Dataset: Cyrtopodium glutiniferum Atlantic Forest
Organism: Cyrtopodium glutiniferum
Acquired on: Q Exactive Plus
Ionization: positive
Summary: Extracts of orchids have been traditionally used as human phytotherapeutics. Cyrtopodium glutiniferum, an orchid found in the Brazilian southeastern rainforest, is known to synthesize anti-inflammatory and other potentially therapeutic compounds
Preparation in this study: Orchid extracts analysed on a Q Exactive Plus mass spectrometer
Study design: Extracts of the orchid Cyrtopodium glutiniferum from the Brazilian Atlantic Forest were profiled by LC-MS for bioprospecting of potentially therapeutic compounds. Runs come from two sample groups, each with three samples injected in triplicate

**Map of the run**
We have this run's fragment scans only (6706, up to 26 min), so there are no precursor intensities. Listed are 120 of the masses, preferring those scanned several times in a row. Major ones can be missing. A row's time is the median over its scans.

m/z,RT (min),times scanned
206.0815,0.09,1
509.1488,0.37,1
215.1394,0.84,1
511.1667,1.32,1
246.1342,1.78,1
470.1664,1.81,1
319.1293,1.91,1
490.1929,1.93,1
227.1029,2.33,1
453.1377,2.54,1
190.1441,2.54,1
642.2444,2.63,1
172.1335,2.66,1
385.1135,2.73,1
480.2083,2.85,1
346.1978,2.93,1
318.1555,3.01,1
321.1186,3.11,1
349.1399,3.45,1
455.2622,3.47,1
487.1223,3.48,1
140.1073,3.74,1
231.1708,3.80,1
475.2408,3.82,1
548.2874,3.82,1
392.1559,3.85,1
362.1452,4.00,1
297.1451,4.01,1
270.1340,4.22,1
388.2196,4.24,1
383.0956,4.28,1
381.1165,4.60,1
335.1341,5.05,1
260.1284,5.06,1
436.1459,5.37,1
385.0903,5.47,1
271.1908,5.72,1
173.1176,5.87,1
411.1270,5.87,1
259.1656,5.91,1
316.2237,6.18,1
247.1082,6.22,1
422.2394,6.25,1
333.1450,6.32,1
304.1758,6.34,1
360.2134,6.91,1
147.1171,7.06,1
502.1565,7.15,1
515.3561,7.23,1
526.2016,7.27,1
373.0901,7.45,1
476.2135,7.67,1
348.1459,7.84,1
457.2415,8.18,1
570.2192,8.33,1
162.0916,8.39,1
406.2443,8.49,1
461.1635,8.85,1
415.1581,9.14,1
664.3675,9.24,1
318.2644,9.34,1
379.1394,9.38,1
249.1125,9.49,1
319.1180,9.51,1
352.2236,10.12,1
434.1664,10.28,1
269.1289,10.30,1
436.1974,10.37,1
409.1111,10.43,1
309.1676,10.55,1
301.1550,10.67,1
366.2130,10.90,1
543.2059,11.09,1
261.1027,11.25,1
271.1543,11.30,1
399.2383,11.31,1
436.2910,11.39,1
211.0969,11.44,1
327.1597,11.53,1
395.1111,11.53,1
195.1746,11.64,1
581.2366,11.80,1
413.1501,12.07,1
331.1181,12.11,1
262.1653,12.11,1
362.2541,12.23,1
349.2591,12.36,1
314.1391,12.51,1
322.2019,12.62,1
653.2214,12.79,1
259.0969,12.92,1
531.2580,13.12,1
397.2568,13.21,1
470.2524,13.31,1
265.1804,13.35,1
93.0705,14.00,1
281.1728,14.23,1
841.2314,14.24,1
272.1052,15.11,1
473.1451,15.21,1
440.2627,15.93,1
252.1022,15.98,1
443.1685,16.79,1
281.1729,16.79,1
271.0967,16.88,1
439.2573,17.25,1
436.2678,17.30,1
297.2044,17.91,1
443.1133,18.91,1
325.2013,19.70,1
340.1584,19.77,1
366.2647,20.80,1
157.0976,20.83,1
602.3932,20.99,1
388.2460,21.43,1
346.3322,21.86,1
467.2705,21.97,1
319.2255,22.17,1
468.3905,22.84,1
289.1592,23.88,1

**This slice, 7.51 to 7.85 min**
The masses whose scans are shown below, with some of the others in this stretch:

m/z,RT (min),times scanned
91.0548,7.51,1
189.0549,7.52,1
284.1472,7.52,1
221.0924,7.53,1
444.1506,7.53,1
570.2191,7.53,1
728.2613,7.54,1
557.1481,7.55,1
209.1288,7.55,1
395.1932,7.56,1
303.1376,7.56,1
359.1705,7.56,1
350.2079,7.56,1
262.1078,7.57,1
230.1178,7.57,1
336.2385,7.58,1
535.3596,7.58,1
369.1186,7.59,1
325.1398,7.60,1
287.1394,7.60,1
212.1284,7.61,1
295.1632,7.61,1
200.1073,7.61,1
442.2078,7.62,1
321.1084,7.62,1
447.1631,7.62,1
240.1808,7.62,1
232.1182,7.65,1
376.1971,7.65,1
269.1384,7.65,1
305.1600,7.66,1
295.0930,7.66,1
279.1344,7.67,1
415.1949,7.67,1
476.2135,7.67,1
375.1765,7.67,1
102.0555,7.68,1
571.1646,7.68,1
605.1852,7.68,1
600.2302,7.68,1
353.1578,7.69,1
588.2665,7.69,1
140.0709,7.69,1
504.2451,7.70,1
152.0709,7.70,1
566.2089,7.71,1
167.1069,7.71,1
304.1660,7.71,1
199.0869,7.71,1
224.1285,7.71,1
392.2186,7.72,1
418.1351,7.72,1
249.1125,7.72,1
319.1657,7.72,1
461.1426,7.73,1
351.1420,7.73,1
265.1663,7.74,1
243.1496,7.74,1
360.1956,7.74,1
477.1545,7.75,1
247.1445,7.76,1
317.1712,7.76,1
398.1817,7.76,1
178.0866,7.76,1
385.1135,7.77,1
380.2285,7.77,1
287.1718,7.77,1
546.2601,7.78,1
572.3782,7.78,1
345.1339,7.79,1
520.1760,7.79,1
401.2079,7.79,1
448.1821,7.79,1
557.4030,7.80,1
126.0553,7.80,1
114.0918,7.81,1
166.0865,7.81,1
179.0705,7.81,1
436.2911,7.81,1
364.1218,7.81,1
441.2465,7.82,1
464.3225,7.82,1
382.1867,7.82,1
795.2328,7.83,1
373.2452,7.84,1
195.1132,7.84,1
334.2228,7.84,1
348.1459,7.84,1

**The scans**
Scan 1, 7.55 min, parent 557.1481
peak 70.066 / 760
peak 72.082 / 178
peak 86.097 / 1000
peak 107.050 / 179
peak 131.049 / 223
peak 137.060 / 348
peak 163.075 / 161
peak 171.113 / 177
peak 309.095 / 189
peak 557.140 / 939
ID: By mass alone: 107.050 C7H7O+, 86.097 C5H12N+, 72.082 C4H10N+, 70.066 C4H8N+. Possible markers: 86.097 (leucine or isoleucine immonium), 70.066 (proline immonium). Formula: undetermined. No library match.

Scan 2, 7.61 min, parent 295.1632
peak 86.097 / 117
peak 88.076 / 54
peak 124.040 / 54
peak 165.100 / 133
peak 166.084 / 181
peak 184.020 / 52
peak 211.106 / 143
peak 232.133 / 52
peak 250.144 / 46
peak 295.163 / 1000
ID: By mass alone: 88.076 C4H10NO+, 86.097 C5H12N+. Possible markers: 86.097 (leucine or isoleucine immonium). Tentative formulas, best first: C13H24N2NaO4+ 0.16. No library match.

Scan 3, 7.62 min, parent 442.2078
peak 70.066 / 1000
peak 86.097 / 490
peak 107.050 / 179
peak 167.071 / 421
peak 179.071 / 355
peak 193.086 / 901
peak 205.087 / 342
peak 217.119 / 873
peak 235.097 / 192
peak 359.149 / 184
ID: The ion is C21H32NO9+. (p = 0.99).
Annotated peaks: 107.050 C7H7O+ | 167.071 C9H11O3+ | 179.071 C10H11O3+ | 193.086 C11H13O3+ | 205.087 C12H13O3+ | 235.097 C13H15O4+

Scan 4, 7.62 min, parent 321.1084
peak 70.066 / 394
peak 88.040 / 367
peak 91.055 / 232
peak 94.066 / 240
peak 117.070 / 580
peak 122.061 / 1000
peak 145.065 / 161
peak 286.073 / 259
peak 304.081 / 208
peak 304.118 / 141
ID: C15H17N2O6+ fits the precursor's mass; [M+H]+ of C15H16N2O6. Structure not assigned.
Annotated peaks: 70.066 C4H8N+ | 88.040 C3H6NO2+ | 91.055 C7H7+ | 94.066 C6H8N+ | 117.070 C9H9+ | 122.061 C7H8NO+ | 145.065 C10H9O+ | 286.073 C15H12NO5+ loss of H2O + NH3

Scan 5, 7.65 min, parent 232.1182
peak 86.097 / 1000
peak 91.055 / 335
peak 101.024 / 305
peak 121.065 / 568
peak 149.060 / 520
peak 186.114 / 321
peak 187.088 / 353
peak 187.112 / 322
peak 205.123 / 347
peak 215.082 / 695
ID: C10H18NO5+; most likely C10H17NO5 as [M+H]+. No structure assigned. (p = 0.99). Class: Carboxylic acids and derivatives.
Annotated peaks: 86.097 C5H12N+ | 91.055 C7H7+ | 101.024 C4H5O3+ | 121.065 C8H9O+ | 149.060 C9H9O2+ | 186.114 C9H16NO3+ loss of CH2O2

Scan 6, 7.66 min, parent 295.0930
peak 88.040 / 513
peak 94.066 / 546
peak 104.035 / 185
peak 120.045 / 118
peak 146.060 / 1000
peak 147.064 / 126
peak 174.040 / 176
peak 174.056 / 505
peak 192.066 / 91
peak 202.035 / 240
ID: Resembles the [M+H]+ spectrum of a known compound (CC(=O)NC(CC(=O)c1ccccc1N)C(=O)O, m/z 251.1026); the precursor differs by +CO2. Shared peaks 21, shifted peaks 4. Likely C13H14N2O6, observed as [M+H]+. Most simply a carboxyl group added, position undetermined. Treat the relationship as a lead only.
Annotated peaks: 88.040 C3H6NO2+ | 94.066 C6H8N+ | 104.035 C3H6NO3+ | 120.045 C7H6NO+ | 146.060 C9H8NO+ | 174.040 C6H8NO5+ | 174.056 C10H8NO2+ | 192.066 C10H10NO3+ | 202.035 C7H8NO6+ loss of C6H7N

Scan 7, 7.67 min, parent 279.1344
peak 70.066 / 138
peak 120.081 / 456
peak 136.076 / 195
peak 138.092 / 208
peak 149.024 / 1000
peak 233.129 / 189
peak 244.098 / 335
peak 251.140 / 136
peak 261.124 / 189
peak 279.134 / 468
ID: Ion formula probably C14H19N2O4+. (p = 0.81).
Annotated peaks: 70.066 C4H8N+ | 120.081 C8H10N+ | 136.076 C8H10NO+ | 138.092 C8H12NO+ | 149.024 C8H5O3+ | 233.129 C13H17N2O2+ loss of CH2O2 | 244.098 C14H14NO3+ loss of H2O + NH3 | 251.140 C13H19N2O3+ loss of CO | 261.124 C14H17N2O3+ loss of H2O | 279.134 C14H19N2O4+ precursor

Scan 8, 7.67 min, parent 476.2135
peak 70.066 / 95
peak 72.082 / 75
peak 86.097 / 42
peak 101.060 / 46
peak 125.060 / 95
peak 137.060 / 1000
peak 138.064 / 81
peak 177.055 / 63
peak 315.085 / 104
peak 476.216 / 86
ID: The ion is C21H34NO11+. (p = 1.00).
Annotated peaks: 101.060 C5H9O2+ | 125.060 C7H9O2+ | 137.060 C8H9O2+ | 177.055 C10H9O3+ | 476.216 C21H34NO11+ precursor

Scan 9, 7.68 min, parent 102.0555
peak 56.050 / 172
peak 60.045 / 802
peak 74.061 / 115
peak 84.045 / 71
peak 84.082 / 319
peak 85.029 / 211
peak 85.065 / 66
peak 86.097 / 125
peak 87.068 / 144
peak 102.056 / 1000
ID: The ion is C4H8NO2+. (p = 0.99).
Annotated peaks: 56.050 C3H6N+ loss of CH2O2 | 60.045 C2H6NO+ loss of C2H2O | 74.061 C3H8NO+ loss of CO | 84.045 C4H6NO+ loss of H2O | 85.029 C4H5O2+ loss of NH3 | 102.056 C4H8NO2+ precursor

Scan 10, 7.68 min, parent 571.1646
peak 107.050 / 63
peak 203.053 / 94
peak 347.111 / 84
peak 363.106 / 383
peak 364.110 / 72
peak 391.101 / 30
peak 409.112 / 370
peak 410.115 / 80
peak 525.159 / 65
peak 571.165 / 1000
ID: C23H32NaO15+; most likely C23H32O15 as [M+Na]+. No structure assigned. (p = 0.99).
Annotated peaks: 107.050 C7H7O+ | 203.053 C6H12NaO6+ | 347.111 C16H20NaO7+ | 363.106 C16H20NaO8+ | 391.101 C17H20NaO9+ | 409.112 C17H22NaO10+ | 525.159 C22H30NaO13+ loss of CH2O2 | 571.165 C23H32NaO15+ precursor

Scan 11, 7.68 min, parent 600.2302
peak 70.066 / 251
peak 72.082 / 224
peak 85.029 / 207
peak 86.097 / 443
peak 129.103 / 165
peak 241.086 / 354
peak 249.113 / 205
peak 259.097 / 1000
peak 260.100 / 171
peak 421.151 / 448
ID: The ion is C27H38NO14+. (p = 0.99).
Annotated peaks: 85.029 C4H5O2+ | 249.113 C14H17O4+ | 259.097 C15H15O4+ | 421.151 C21H25O9+

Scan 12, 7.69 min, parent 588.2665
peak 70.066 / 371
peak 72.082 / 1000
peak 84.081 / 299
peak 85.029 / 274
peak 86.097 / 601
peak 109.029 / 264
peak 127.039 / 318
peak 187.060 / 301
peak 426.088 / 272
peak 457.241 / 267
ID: By mass alone: 127.039 C6H7O3+, 109.029 C6H5O2+, 86.097 C5H12N+, 85.029 C4H5O2+, 84.081 C5H10N+, 72.082 C4H10N+, 70.066 C4H8N+. Possible markers: 86.097 (leucine or isoleucine immonium), 84.081 (lysine or pipecolate immonium), 70.066 (proline immonium). Formula: undetermined. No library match.

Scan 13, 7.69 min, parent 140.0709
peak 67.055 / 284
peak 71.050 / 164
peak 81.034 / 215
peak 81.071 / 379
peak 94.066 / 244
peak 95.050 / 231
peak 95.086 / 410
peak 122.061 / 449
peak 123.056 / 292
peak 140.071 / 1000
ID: The ion is C7H10NO2+. (p = 0.99).
Annotated peaks: 67.055 C5H7+ loss of C2H3NO2 | 71.050 C4H7O+ loss of C3H3NO | 81.034 C5H5O+ loss of C2H5NO | 81.071 C6H9+ loss of CHNO2 | 94.066 C6H8N+ loss of CH2O2 | 95.050 C6H7O+ loss of CH3NO | 122.061 C7H8NO+ loss of H2O | 140.071 C7H10NO2+ precursor

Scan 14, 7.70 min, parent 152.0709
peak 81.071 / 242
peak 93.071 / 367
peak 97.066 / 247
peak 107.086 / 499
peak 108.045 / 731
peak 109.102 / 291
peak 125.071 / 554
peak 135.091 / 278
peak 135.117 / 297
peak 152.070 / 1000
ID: The ion is C8H10NO2+. (p = 0.99).
Annotated peaks: 81.071 C6H9+ loss of C2HNO2 | 93.071 C7H9+ loss of CHNO2 | 97.066 C6H9O+ loss of C2HNO | 108.045 C6H6NO+ loss of C2H4O | 152.070 C8H10NO2+ precursor

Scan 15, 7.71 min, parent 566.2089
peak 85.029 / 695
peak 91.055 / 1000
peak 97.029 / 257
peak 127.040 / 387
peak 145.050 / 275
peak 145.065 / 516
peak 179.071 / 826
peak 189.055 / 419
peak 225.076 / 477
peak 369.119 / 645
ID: Comes out with scan 10, and together they fit one molecule, C23H32O15, as [M+Na]+ there and [M+NH4]+ here. The ion is then C23H36NO15+.
Annotated peaks: 85.029 C4H5O2+ | 91.055 C7H7+ | 97.029 C5H5O2+ | 127.040 C6H7O3+ | 145.050 C6H9O4+ | 145.065 C10H9O+ | 179.071 C10H11O3+ | 189.055 C11H9O3+ | 225.076 C11H13O5+ | 369.119 C17H21O9+

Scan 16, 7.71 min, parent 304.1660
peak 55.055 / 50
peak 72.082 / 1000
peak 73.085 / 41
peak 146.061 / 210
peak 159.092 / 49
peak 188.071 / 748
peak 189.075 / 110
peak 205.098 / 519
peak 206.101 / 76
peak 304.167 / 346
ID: Val-trp, C16H21N3O3, [M+H]+, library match (level 2). SMILES CC(C)C(N)C(=O)NC(Cc1c[nH]c2ccccc12)C(=O)O. Belongs to Organic acids and derivatives > Carboxylic acids and derivatives.
Annotated peaks: 55.055 C4H7+ | 72.082 C4H10N+ valine immonium | 146.061 C9H8NO+ | 159.092 C10H11N2+ tryptophan immonium | 188.071 C11H10NO2+ from *C(Cc1c[nH]c2ccccc12)C(=O)O | 205.098 C11H13N2O2+ from *NC(Cc1c[nH]c2ccccc12)C(=O)O | 304.167 C16H22N3O3+ precursor

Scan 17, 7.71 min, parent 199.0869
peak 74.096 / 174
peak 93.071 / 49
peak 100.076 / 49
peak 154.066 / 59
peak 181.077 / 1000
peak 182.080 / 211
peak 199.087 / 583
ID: C12H11N2O+; most likely C12H10N2O as [M+H]+. No structure assigned. (p = 0.97).
Chance of each structure for C12H10N2O [M+H]+: OCc1nccc2c1[nH]c1ccccc12 (0.18) | 9H-pyrido[3,4-b]indol-3-ylmethanol, OCc1cc2c(cn1)[nH]c1ccccc12 (0.09) | none of these (0.73)
Annotated peaks: 154.066 C11H8N+ loss of CH3NO | 181.077 C12H9N2+ loss of H2O | 199.087 C12H11N2O+ precursor

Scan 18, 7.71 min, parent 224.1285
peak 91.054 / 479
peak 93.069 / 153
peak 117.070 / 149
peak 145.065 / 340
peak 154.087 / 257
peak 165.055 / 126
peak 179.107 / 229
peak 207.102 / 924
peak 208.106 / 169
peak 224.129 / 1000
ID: The ion is C12H18NO3+. (p = 1.00).
Annotated peaks: 117.070 C9H9+ | 145.065 C10H9O+ | 154.087 C8H12NO2+ loss of C4H6O | 165.055 C9H9O3+ loss of C3H9N | 179.107 C11H15O2+ loss of CH3NO | 207.102 C12H15O3+ loss of NH3 | 224.129 C12H18NO3+ precursor

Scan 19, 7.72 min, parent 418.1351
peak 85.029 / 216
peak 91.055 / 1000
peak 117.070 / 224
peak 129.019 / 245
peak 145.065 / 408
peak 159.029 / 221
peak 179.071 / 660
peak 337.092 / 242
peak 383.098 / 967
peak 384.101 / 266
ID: C17H24NO11+; most likely C17H20O11 as [M+NH4]+. No structure assigned. (p = 0.99). Class: Organooxygen compounds.
Annotated peaks: 85.029 C4H5O2+ | 91.055 C7H7+ | 117.070 C9H9+ | 129.019 C5H5O4+ | 145.065 C10H9O+ | 159.029 C6H7O5+ | 179.071 C10H11O3+ | 383.098 C17H19O10+ loss of H2O + NH3

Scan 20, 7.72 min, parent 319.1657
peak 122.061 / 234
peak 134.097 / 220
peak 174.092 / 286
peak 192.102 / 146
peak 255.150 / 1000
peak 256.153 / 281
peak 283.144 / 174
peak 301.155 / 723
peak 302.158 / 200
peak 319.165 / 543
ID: C17H23N2O4+; most likely C17H22N2O4 as [M+H]+. No structure assigned. (p = 0.96).
Chance of each structure for C17H22N2O4 [M+H]+: O=Cc1ccc(CO)n1CCCCCn1c(C=O)ccc1CO (in silico) (0.11) | CCc1c(Cc2[nH]c(C(=O)O)c(C)c2CC)[nH]c(C(=O)O)c1C (0.03) | none of these (0.86)
Annotated peaks: 122.061 C7H8NO+ | 134.097 C9H12N+ | 174.092 C11H12NO+ | 192.102 C11H14NO2+ | 255.150 C16H19N2O+ loss of CH2O2 + H2O | 319.165 C17H23N2O4+ precursor

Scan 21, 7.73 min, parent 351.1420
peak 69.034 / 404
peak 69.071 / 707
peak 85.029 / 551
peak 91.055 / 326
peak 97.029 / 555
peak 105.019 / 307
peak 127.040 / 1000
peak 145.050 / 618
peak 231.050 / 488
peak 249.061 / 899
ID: C16H24NaO7+; most likely C16H24O7 as [M+Na]+. No structure assigned. (p = 0.82).
Annotated peaks: 69.034 C4H5O+ | 69.071 C5H9+ | 85.029 C4H5O2+ | 91.055 C7H7+ | 97.029 C5H5O2+ | 105.019 C3H5O4+ | 127.040 C6H7O3+ | 145.050 C6H9O4+ | 231.050 C9H11O7+

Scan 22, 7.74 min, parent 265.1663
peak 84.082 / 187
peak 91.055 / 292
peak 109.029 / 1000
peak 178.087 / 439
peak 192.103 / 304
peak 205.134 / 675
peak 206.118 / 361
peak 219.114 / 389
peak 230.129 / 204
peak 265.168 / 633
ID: Level 4: C13H20N4O2 | [M+H]+.
Annotated peaks: 84.082 C5H10N+ | 91.055 C7H7+ | 109.029 C6H5O2+ | 178.087 C10H12NO2+ loss of C3H9N3 | 192.103 C11H14NO2+ loss of C2H7N3 | 205.134 C12H17N2O+ loss of CH4N2O | 206.118 C12H16NO2+ loss of CH5N3 | 219.114 C12H15N2O2+ loss of CH6N2 | 265.168 C13H21N4O2+ precursor

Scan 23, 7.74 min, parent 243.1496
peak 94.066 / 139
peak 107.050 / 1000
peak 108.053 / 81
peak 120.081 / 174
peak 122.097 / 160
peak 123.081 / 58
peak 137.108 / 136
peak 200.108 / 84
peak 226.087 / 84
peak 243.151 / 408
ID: C15H19N2O+; most likely C15H18N2O as [M+H]+. No structure assigned. (p = 1.00).
Annotated peaks: 94.066 C6H8N+ | 107.050 C7H7O+ | 120.081 C8H10N+ | 122.097 C8H12N+ | 123.081 C8H11O+ | 137.108 C8H13N2+ | 200.108 C13H14NO+ loss of C2H5N | 243.151 C15H19N2O+ precursor

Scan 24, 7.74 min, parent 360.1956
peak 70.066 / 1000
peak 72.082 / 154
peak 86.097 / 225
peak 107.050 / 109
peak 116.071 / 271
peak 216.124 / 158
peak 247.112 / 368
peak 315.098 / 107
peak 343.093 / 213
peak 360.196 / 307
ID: C16H30N3O4S+; most likely C16H29N3O4S as [M+H]+. No structure assigned. (p = 0.84).
Annotated peaks: 70.066 C4H8N+ | 72.082 C4H10N+ | 86.097 C5H12N+ | 107.050 C7H7O+ | 116.071 C5H10NO2+ | 216.124 C10H18NO4+ | 247.112 C10H19N2O3S+ | 360.196 C16H30N3O4S+ precursor

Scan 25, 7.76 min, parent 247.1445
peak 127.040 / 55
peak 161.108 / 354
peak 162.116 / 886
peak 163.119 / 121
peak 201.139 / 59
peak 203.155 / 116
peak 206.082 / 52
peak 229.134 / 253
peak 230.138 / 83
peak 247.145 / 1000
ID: The ion is C14H19N2O2+. (p = 0.94).
Annotated peaks: 161.108 C10H13N2+ loss of C4H6O2 | 162.116 C10H14N2+• | 201.139 C13H17N2+ loss of CH2O2 | 203.155 C13H19N2+ loss of CO2 | 229.134 C14H17N2O+ loss of H2O | 247.145 C14H19N2O2+ precursor

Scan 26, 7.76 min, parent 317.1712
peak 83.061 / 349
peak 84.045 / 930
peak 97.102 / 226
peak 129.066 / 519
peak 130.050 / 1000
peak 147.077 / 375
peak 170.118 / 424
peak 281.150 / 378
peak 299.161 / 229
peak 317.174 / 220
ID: C14H25N2O6+; most likely C14H24N2O6 as [M+H]+. No structure assigned. (p = 1.00). Class: Carboxylic acids and derivatives.
Chance of each structure for C14H24N2O6 [M+H]+: NC(=O)CCC(NC(=O)CCCCCCCC(=O)O)C(=O)O (in silico) (0.20) | none of these (0.80)
Annotated peaks: 83.061 C4H7N2+ | 84.045 C4H6NO+ | 97.102 C7H13+ | 129.066 C5H9N2O2+ | 130.050 C5H8NO3+ | 147.077 C5H11N2O3+ | 170.118 C9H16NO2+ | 281.150 C14H21N2O4+ loss of 2 H2O | 299.161 C14H23N2O5+ loss of H2O | 317.174 C14H25N2O6+ precursor

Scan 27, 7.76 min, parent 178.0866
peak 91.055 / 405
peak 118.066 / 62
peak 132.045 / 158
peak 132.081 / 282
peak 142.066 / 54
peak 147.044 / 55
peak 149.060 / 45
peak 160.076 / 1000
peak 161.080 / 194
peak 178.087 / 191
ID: Level 3: related to the [M+H]+ ion of N-Methylanthranilic Acid, CNc1ccccc1C(=O)O, with +C2H2 (+26.0157 Da). (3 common, 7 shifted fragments) So [M+H]+ of C10H11NO2. Probably C2H2 more (two carbons and a double bond); the site is not known. Treat the relationship as a lead only.
Annotated peaks: 91.055 C7H7+ loss of C3H5NO2 | 132.045 C8H6NO+ loss of C2H6O | 132.081 C9H10N+ loss of CH2O2 | 142.066 C10H8N+ loss of 2 H2O | 160.076 C10H10NO+ loss of H2O | 178.087 C10H12NO2+ precursor

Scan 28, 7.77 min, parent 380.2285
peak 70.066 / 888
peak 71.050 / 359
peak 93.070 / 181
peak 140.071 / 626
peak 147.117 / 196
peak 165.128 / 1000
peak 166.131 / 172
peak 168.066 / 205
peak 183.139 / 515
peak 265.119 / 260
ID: The ion is C17H34NO8+. (p = 0.97).
Annotated peaks: 71.050 C4H7O+ | 93.070 C7H9+ | 147.117 C11H15+ | 165.128 C11H17O+ | 168.066 C8H10NO3+ | 183.139 C11H19O2+

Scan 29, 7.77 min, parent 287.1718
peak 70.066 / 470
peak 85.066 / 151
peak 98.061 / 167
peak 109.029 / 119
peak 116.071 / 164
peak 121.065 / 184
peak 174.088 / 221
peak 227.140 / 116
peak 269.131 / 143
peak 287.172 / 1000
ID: C12H23N4O4+; most likely C12H22N4O4 as [M+H]+. No structure assigned. (p = 0.98). Class: Carboxylic acids and derivatives.
Annotated peaks: 70.066 C4H8N+ | 85.066 C5H9O+ | 98.061 C5H8NO+ | 109.029 C6H5O2+ | 116.071 C5H10NO2+ | 121.065 C8H9O+ | 174.088 C6H12N3O3+ | 227.140 C11H19N2O3+ loss of CH4N2O | 287.172 C12H23N4O4+ precursor

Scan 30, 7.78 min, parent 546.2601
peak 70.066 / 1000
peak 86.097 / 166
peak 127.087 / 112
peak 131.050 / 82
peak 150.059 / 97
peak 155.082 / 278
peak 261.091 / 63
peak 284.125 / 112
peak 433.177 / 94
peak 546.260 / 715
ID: C23H40N5O8S+; most likely C23H39N5O8S as [M+H]+. No structure assigned. (p = 0.99). Class: Polypeptides.
Annotated peaks: 70.066 C4H8N+ | 86.097 C5H12N+ | 127.087 C6H11N2O+ | 131.050 C9H7O+ | 150.059 C5H12NO2S+ | 155.082 C7H11N2O2+ | 284.125 C18H20OS+• | 433.177 C17H29N4O7S+ | 546.260 C23H40N5O8S+ precursor

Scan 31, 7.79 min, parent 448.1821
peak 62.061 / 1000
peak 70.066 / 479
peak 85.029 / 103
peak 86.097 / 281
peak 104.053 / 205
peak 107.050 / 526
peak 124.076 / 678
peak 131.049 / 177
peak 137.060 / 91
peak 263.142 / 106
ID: Ion formula probably C19H30NO11+. (p = 0.60).
Annotated peaks: 62.061 C2H8NO+ | 70.066 C4H8N+ | 85.029 C4H5O2+ | 86.097 C5H12N+ | 107.050 C7H7O+ | 124.076 C7H10NO+ | 131.049 C9H7O+ | 137.060 C8H9O2+

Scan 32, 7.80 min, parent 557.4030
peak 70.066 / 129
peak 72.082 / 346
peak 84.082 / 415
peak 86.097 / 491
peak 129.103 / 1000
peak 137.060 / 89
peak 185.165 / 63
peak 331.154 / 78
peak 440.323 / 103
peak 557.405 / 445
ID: C27H53N6O6+; most likely C27H52N6O6 as [M+H]+. No structure assigned. (p = 0.99).
Annotated peaks: 70.066 C4H8N+ | 72.082 C4H10N+ | 84.082 C5H10N+ | 86.097 C5H12N+ | 129.103 C6H13N2O+ | 137.060 C8H9O2+ | 185.165 C10H21N2O+ | 557.405 C27H53N6O6+ precursor

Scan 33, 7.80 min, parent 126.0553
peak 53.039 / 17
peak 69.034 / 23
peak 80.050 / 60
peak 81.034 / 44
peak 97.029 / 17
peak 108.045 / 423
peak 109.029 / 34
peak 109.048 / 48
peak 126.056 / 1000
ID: The ion is C6H8NO2+. (p = 1.00). Class: Phenols.
Annotated peaks: 53.039 C4H5+ loss of C2H3NO2 | 69.034 C4H5O+ loss of C2H3NO | 80.050 C5H6N+ loss of CH2O2 | 81.034 C5H5O+ loss of CH3NO | 97.029 C5H5O2+ loss of CH3N | 108.045 C6H6NO+ loss of H2O | 109.029 C6H5O2+ loss of NH3 | 126.056 C6H8NO2+ precursor

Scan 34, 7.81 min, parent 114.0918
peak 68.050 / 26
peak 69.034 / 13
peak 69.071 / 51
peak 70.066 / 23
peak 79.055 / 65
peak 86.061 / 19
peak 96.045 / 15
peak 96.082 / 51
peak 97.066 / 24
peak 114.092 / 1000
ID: The ion is C6H12NO+. (p = 0.99).
Annotated peaks: 68.050 C4H6N+ loss of C2H6O | 69.034 C4H5O+ loss of C2H7N | 69.071 C5H9+ loss of CH3NO | 70.066 C4H8N+ loss of C2H4O | 79.055 C6H7+ loss of H2O + NH3 | 86.061 C4H8NO+ loss of C2H4 | 96.082 C6H10N+ loss of H2O | 97.066 C6H9O+ loss of NH3 | 114.092 C6H12NO+ precursor

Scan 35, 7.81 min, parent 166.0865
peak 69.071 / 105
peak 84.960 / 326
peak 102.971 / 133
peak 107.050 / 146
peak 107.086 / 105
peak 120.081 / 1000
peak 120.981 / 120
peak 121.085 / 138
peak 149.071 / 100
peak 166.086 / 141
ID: C9H12NO2+; most likely C9H11NO2 as [M+H]+. No structure assigned. (p = 0.89).
Chance of each structure: Phenylalanine, NC(Cc1ccccc1)C(=O)O as [M+H]+ (0.10) | Cinnamic acid, O=C(O)C=Cc1ccccc1 as [M+NH4]+ (0.10) | none of these (0.80)
Annotated peaks: 69.071 C5H9+ loss of C4H3NO2 | 107.050 C7H7O+ loss of C2H5NO | 107.086 C8H11+ loss of CHNO2 | 120.081 C8H10N+ loss of CH2O2 | 166.086 C9H12NO2+ precursor

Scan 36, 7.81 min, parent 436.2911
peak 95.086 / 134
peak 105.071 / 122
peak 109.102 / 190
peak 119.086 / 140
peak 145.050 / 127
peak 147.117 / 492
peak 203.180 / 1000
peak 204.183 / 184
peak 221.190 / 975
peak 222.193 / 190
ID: C21H42NO8+; most likely C21H38O8 as [M+NH4]+. No structure assigned. (p = 0.94). Class: Prenol lipids.
Annotated peaks: 95.086 C7H11+ | 105.071 C8H9+ | 109.102 C8H13+ | 119.086 C9H11+ | 145.050 C6H9O4+ | 147.117 C11H15+ | 203.180 C15H23+ | 221.190 C15H25O+

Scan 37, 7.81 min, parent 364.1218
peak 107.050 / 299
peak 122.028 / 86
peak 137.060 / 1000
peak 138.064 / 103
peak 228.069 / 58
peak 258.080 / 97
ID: The ion is C18H22NO5S+. (p = 0.97).
Annotated peaks: 107.050 C7H7O+ | 122.028 C3H8NO2S+ | 137.060 C8H9O2+ | 228.069 C10H14NO3S+ | 258.080 C11H16NO4S+

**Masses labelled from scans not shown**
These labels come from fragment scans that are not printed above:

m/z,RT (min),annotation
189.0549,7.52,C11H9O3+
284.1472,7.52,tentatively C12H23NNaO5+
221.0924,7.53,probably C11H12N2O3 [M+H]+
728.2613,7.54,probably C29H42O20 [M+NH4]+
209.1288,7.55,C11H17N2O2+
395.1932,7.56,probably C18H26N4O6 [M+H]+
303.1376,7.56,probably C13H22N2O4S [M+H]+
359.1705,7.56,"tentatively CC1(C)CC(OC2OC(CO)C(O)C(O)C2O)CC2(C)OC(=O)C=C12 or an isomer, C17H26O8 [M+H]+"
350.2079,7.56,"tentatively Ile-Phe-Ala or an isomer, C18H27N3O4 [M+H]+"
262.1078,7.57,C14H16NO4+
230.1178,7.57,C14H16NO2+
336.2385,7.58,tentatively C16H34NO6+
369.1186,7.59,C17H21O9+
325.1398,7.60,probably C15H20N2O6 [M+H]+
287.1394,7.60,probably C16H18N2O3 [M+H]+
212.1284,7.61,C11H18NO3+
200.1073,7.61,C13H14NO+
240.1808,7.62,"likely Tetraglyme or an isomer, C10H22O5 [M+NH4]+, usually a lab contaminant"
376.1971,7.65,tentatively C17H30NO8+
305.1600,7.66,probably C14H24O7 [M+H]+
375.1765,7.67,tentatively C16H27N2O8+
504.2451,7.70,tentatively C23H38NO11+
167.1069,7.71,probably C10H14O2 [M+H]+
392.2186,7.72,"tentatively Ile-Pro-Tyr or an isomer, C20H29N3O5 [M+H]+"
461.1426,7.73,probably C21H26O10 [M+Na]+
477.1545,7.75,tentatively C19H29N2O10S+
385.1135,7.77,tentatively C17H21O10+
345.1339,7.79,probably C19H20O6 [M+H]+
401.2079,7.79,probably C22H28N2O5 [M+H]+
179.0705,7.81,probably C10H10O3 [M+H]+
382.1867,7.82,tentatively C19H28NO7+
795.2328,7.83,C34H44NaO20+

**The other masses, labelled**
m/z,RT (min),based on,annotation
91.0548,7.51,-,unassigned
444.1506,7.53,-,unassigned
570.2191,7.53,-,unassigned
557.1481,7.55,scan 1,unassigned
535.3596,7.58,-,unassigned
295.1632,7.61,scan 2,unassigned
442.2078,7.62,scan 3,C21H32NO9+
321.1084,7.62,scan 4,probably C15H16N2O6 [M+H]+
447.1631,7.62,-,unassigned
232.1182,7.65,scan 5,probably C10H17NO5 [M+H]+
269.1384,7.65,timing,probably [M+H-2H2O]+ of the molecule that gives 305.1600 (C14H24O7)
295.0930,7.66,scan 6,probably C13H14N2O6 [M+H]+
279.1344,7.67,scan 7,tentatively C14H19N2O4+
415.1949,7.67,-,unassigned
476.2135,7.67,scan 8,C21H34NO11+
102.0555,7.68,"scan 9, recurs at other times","C4H8NO2+ (perhaps background, or a peak's tail)"
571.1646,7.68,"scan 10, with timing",probably [M+Na]+ of the molecule that gives 566.2089 (C23H32O15)
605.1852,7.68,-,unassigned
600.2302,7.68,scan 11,C27H38NO14+
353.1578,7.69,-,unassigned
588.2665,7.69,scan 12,unassigned
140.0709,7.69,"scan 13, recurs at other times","C7H10NO2+ (perhaps background, or a peak's tail)"
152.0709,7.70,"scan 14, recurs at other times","C8H10NO2+ (perhaps background, or a peak's tail)"
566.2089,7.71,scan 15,probably C23H32O15 [M+NH4]+
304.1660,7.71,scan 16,"putatively Val-trp, C16H21N3O3 [M+H]+"
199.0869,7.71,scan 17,probably C12H10N2O [M+H]+
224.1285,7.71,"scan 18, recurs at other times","C12H18NO3+ (perhaps background, or a peak's tail)"
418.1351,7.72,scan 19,probably C17H20O11 [M+NH4]+
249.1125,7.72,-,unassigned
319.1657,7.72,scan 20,probably C17H22N2O4 [M+H]+
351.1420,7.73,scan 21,probably C16H24O7 [M+Na]+
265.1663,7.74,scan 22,probably C13H20N4O2 [M+H]+
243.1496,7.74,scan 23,probably C15H18N2O [M+H]+
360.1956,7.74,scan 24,probably C16H29N3O4S [M+H]+
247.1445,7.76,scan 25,C14H19N2O2+
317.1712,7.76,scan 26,probably C14H24N2O6 [M+H]+
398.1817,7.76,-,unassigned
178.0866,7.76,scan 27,probably C10H11NO2 [M+H]+
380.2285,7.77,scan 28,C17H34NO8+
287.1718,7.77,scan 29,probably C12H22N4O4 [M+H]+
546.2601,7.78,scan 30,probably C23H39N5O8S [M+H]+
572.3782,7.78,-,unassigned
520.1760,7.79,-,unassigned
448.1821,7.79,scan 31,tentatively C19H30NO11+
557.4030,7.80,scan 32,probably C27H52N6O6 [M+H]+
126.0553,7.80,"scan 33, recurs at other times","C6H8NO2+ (perhaps background, or a peak's tail)"
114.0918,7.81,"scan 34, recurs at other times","C6H12NO+ (perhaps background, or a peak's tail)"
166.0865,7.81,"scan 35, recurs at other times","probably C9H11NO2 [M+H]+ (perhaps background, or a peak's tail)"
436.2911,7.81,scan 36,probably C21H38O8 [M+NH4]+
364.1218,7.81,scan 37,C18H22NO5S+
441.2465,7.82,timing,probably [M+Na]+ of the molecule that gives 436.2911 (C21H38O8)
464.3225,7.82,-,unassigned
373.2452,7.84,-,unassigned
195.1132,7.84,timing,probably [M+NH4]+ of the molecule that gives 178.0866 (C10H11NO2)
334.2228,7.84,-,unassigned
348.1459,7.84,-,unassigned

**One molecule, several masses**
- At 7.66 min, 2 masses probably come from one molecule, C14H24O7: 305.1600 [M+H]+ and 269.1384 [M+H-2H2O]+.
- At 7.71 min, 2 masses probably come from one molecule, C23H32O15: 566.2089 [M+NH4]+ and 571.1646 [M+Na]+.
- At 7.76 min, 2 masses probably come from one molecule, C10H11NO2: 178.0866 [M+H]+ and 195.1132 [M+NH4]+.
- At 7.81 min, 2 masses probably come from one molecule, C21H38O8: 436.2911 [M+NH4]+ and 441.2465 [M+Na]+.